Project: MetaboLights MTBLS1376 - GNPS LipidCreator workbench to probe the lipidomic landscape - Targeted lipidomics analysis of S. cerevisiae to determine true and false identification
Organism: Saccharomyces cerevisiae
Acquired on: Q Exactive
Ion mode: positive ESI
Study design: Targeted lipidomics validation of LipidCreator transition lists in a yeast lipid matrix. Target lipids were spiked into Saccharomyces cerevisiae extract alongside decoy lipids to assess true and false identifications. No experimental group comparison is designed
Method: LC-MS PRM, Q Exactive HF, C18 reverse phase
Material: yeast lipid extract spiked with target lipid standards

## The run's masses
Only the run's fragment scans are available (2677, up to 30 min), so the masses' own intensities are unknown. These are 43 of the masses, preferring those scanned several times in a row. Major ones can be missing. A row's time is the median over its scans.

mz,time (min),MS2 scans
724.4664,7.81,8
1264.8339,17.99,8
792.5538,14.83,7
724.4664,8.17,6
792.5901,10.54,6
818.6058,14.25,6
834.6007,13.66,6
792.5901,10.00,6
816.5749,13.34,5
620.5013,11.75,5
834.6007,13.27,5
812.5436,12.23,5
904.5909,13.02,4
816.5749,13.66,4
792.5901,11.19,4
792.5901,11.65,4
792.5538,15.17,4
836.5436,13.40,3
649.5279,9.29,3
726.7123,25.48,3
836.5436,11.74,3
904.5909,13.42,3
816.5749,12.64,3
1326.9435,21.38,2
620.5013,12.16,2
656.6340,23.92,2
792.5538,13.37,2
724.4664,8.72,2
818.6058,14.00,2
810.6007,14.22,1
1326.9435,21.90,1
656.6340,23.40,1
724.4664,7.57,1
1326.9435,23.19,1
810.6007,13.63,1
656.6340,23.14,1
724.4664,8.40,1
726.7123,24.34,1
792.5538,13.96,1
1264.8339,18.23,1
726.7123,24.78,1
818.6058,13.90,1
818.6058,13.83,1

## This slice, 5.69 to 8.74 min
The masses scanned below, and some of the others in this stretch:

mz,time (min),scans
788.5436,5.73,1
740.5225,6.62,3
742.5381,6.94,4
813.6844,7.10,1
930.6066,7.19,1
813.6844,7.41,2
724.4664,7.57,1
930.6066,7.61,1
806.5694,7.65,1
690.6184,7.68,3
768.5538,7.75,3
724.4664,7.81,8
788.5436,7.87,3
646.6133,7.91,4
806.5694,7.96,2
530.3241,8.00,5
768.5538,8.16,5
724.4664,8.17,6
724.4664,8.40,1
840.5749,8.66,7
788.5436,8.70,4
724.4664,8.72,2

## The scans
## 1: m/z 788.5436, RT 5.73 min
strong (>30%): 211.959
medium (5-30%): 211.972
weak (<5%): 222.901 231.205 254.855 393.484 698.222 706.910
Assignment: Tentative composition C42H79NO10P+. Estimated probability 0.71.

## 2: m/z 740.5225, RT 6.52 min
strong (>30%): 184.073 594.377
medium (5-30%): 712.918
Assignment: Tentative composition C41H75NO8P+. Some main peaks are unassigned, so the spectrum may be mixed.

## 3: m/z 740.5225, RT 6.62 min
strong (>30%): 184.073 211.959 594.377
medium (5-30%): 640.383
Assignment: Ion formula C41H75NO8P+; adduct and structure open. Estimated probability 0.95. Likely class: Glycerophospholipids.
Peak assignments:
184.073 = C5H15NO4P+

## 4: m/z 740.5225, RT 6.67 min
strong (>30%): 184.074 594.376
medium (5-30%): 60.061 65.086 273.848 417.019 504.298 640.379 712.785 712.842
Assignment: Ion formula C41H75NO8P+; adduct and structure open. Some main peaks are unassigned, so the spectrum may be mixed.

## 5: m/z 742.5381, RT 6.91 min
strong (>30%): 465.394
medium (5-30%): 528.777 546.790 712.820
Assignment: Tentative composition C41H77NO8P+. This scan alone may not settle the call. Estimated probability 0.73.
Peak assignments:
465.394 = C29H53O4+

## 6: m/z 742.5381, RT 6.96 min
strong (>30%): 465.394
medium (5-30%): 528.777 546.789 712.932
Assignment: Tentative composition C41H77NO8P+. This scan alone may not settle the call. Estimated probability 0.73.
Peak assignments:
465.394 = C29H53O4+

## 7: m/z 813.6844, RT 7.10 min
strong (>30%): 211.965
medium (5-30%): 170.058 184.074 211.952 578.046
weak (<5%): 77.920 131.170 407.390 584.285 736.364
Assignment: Tentative composition C47H94N2O6P+. This scan alone may not settle the call. Some main peaks are unassigned, so the spectrum may be mixed.

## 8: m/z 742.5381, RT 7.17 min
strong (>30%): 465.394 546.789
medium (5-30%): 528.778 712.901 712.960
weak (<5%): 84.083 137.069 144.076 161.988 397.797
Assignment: Tentative composition C41H77NO8P+. This spectrum alone may not be enough to confirm it. Estimated probability 0.68.
Peak assignments:
465.394 = C29H53O4+

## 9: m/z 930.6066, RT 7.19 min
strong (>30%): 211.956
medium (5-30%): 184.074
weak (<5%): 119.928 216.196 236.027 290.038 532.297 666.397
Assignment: Tentative composition C49H89NO13P+. Some main peaks are unassigned, so the spectrum may be mixed.

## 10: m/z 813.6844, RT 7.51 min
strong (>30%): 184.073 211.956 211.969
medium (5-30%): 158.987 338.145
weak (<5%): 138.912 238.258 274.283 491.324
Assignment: Tentative composition C47H94N2O6P+. Some main peaks are unassigned, so the spectrum may be mixed.

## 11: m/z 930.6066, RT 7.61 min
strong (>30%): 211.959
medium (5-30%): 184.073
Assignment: Tentative composition C49H89NO13P+. Estimated probability 0.53.
Peak assignments:
184.073 = C5H15NO4P+

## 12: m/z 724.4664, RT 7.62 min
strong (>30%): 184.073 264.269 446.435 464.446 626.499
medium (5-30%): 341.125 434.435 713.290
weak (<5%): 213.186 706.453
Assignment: Candidate ion formulas, none certain: C36H70NO11S+ 0.83. If right, neutral C36H69NO11S, [M+H]+. Assuming C36H70NO11S+: fragment formulas: 626.499 C36H68NO7+, 464.446 C30H58NO2+, 446.435 C30H56NO+, 434.435 C29H56NO+, 264.269 C18H34N+, 213.186 C13H25O2+. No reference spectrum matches.

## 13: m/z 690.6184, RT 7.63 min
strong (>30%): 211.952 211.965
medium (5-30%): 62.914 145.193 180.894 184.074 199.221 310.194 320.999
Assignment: Likely inorganic or metal-containing ion. Estimated probability 0.65.

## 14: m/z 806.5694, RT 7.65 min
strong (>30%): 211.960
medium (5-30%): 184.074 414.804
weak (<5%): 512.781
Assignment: Likely formula C46H80NO8P ([M+H]+, ion C46H81NO8P+). Estimated probability 0.72.
Peak assignments:
184.074 = C5H15NO4P+

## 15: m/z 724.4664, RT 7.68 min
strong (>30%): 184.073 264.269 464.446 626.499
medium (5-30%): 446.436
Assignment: Candidate ion formulas, none certain: C36H70NO11S+ 0.82. If right, neutral C36H69NO11S, [M+H]+. Assuming C36H70NO11S+: fragments: 626.499 C36H68NO7+, 464.446 C30H58NO2+, 446.436 C30H56NO+, 264.269 C18H34N+. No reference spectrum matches.

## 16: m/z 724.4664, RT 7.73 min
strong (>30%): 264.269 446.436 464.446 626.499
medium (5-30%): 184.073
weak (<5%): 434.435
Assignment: Likely the lipid SHexCer 30:1;O2 (C36H69NO11S, [M+H]+). Estimated probability 0.76.
Peak assignments:
626.499 = C36H68NO7+ (loss of H2O4S)
464.446 = C30H58NO2+
446.436 = C30H56NO+
434.435 = C29H56NO+
264.269 = C18H34N+

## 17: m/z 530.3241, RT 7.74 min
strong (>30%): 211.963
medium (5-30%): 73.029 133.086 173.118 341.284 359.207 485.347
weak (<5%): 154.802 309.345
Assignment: By mass alone: 173.118 C9H17O3+, 133.086 C6H13O3+, 73.029 C3H5O2+. Formula: undetermined. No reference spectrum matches.

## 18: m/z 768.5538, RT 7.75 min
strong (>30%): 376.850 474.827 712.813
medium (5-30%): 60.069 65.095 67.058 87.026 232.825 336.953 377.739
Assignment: Tentative composition C43H79NO8P+. This scan alone may not settle the call.

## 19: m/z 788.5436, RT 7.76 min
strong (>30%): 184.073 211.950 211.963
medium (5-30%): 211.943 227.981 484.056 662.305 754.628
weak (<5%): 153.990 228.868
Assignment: Tentative composition C42H79NO10P+. This scan alone may not settle the call. Some main peaks are unassigned, so the spectrum may be mixed.

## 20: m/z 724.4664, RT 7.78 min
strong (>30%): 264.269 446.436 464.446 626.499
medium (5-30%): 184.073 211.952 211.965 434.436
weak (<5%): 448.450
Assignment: Likely the lipid SHexCer 30:1;O2 (C36H69NO11S, [M+H]+). Estimated probability 0.75.
Peak assignments:
626.499 = C36H68NO7+ (loss of H2O4S)
464.446 = C30H58NO2+
446.436 = C30H56NO+
434.436 = C29H56NO+
264.269 = C18H34N+

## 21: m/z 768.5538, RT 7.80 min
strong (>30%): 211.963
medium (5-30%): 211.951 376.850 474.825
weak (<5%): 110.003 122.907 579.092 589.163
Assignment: Tentative composition C43H79NO8P+. This scan alone may not settle the call.

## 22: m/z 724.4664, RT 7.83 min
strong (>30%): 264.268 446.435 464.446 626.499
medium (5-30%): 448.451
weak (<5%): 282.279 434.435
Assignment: Likely the lipid SHexCer 30:1;O2 (C36H69NO11S, [M+H]+). Estimated probability 0.76.
Peak assignments:
626.499 = C36H68NO7+ (loss of H2O4S)
464.446 = C30H58NO2+
448.451 = C30H58NO+
446.435 = C30H56NO+
434.435 = C29H56NO+
282.279 = C18H36NO+
264.268 = C18H34N+

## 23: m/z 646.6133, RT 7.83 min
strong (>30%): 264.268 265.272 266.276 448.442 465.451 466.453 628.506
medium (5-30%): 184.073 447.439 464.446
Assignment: ceramide; Cer 18:1;O2/24:2; C42H79NO3; [M+H]+.
Peak assignments:
464.446 = C30H58NO2+
264.268 = C18H34N+

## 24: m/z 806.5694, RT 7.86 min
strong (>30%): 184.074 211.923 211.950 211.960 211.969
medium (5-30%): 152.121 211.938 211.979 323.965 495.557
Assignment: Ion formula C46H81NO8P+; adduct and structure open. This scan alone may not settle the call. Some main peaks are unassigned, so the spectrum may be mixed.

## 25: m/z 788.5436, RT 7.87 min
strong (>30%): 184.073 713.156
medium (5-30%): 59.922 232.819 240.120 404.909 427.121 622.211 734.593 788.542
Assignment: Ion formula C42H79NO10P+; adduct and structure open. This scan alone may not settle the call. Estimated probability 0.93.
Peak assignments:
788.542 = C42H79NO10P+ precursor
184.073 = C5H15NO4P+

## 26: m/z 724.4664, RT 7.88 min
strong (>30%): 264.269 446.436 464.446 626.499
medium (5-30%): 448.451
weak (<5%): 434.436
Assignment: Likely the lipid SHexCer 30:1;O2 (C36H69NO11S, [M+H]+). Estimated probability 0.76.
Peak assignments:
626.499 = C36H68NO7+ (loss of H2O4S)
464.446 = C30H58NO2+
448.451 = C30H58NO+
446.436 = C30H56NO+
434.436 = C29H56NO+
264.269 = C18H34N+

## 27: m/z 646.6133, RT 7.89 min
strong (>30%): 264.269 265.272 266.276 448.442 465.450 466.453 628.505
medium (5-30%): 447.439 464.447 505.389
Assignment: Lipid: Cer 18:1;O2/24:2 (C42H79NO3, [M+H]+).
Peak assignments:
464.447 = C30H58NO2+
264.269 = C18H34N+

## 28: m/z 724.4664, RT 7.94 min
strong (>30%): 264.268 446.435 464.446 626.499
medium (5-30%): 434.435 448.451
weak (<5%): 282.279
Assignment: Likely the lipid SHexCer 30:1;O2 (C36H69NO11S, [M+H]+). Estimated probability 0.76.
Peak assignments:
626.499 = C36H68NO7+ (loss of H2O4S)
464.446 = C30H58NO2+
448.451 = C30H58NO+
446.435 = C30H56NO+
434.435 = C29H56NO+
282.279 = C18H36NO+
264.268 = C18H34N+

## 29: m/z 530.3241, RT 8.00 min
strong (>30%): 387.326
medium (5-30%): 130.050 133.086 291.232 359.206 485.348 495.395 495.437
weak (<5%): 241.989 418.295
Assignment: Candidate ion formulas, none certain: C27H49NO7P+ 0.76. If right, neutral C27H48NO7P, [M+H]+. Assuming C27H49NO7P+: fragment formulas: 418.295 C25H40NO4+, 387.326 C26H43O2+, 291.232 C19H31O2+, 130.050 C5H8NO3+. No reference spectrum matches.

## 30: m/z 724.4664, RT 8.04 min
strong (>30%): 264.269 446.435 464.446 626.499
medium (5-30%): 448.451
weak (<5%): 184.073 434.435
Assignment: Likely the lipid SHexCer 30:1;O2 (C36H69NO11S, [M+H]+). Estimated probability 0.76.
Peak assignments:
626.499 = C36H68NO7+ (loss of H2O4S)
464.446 = C30H58NO2+
448.451 = C30H58NO+
446.435 = C30H56NO+
434.435 = C29H56NO+
264.269 = C18H34N+

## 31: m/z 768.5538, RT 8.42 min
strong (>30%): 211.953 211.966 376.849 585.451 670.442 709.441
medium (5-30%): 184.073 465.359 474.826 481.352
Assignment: Tentative composition C43H79NO8P+. Some main peaks are unassigned, so the spectrum may be mixed.

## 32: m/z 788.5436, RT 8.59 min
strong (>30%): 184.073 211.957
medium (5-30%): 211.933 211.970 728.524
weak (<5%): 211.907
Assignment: Ion formula C42H79NO10P+; adduct and structure open. Estimated probability 0.91. Likely class: Glycerophospholipids.
Peak assignments:
728.524 = C40H75NO8P+ (loss of C2H4O2)
184.073 = C5H15NO4P+

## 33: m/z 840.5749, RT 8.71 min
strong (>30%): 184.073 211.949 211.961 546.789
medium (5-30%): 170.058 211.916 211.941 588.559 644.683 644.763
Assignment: Tentative composition C46H83NO10P+. Some main peaks are unassigned, so the spectrum may be mixed.

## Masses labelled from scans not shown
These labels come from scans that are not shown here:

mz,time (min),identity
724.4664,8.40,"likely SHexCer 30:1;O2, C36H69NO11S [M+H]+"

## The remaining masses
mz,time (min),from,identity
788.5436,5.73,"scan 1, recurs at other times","tentatively C42H79NO10P+ (perhaps background, or a peak's tail)"
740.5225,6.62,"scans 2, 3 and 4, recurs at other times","tentatively C41H75NO8P+ (the spectrum may be mixed) (perhaps background, or a peak's tail)"
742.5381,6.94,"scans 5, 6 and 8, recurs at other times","tentatively C41H77NO8P+ (perhaps background, or a peak's tail)"
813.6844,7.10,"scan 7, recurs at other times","tentatively C47H94N2O6P+ (the spectrum may be mixed) (perhaps background, or a peak's tail)"
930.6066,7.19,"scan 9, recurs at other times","tentatively C49H89NO13P+ (the spectrum may be mixed) (perhaps background, or a peak's tail)"
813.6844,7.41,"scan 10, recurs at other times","tentatively C47H94N2O6P+ (the spectrum may be mixed) (perhaps background, or a peak's tail)"
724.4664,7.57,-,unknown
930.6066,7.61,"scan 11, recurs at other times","tentatively C49H89NO13P+ (perhaps background, or a peak's tail)"
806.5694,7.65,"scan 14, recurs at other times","probably C46H80NO8P [M+H]+ (perhaps background, or a peak's tail)"
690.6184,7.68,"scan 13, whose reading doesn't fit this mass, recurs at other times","unknown (perhaps background, or a peak's tail)"
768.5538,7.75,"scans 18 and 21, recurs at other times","tentatively C43H79NO8P+ (perhaps background, or a peak's tail)"
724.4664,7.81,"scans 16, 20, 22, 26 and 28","likely SHexCer 30:1;O2, C36H69NO11S [M+H]+"
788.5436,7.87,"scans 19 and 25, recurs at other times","tentatively C42H79NO10P+ (the spectrum may be mixed) (perhaps background, or a peak's tail)"
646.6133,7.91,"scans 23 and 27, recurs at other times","Cer 18:1;O2/24:2, C42H79NO3 [M+H]+ (perhaps background, or a peak's tail)"
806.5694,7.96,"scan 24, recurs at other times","probably C46H81NO8P+ (the spectrum may be mixed) (perhaps background, or a peak's tail)"
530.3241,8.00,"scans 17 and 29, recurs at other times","unknown (perhaps background, or a peak's tail)"
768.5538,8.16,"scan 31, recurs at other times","tentatively C43H79NO8P+ (the spectrum may be mixed) (perhaps background, or a peak's tail)"
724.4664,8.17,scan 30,"likely SHexCer 30:1;O2, C36H69NO11S [M+H]+"
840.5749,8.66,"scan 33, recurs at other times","tentatively C46H83NO10P+ (the spectrum may be mixed) (perhaps background, or a peak's tail)"
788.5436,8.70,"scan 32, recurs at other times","C42H79NO10P+ (perhaps background, or a peak's tail)"
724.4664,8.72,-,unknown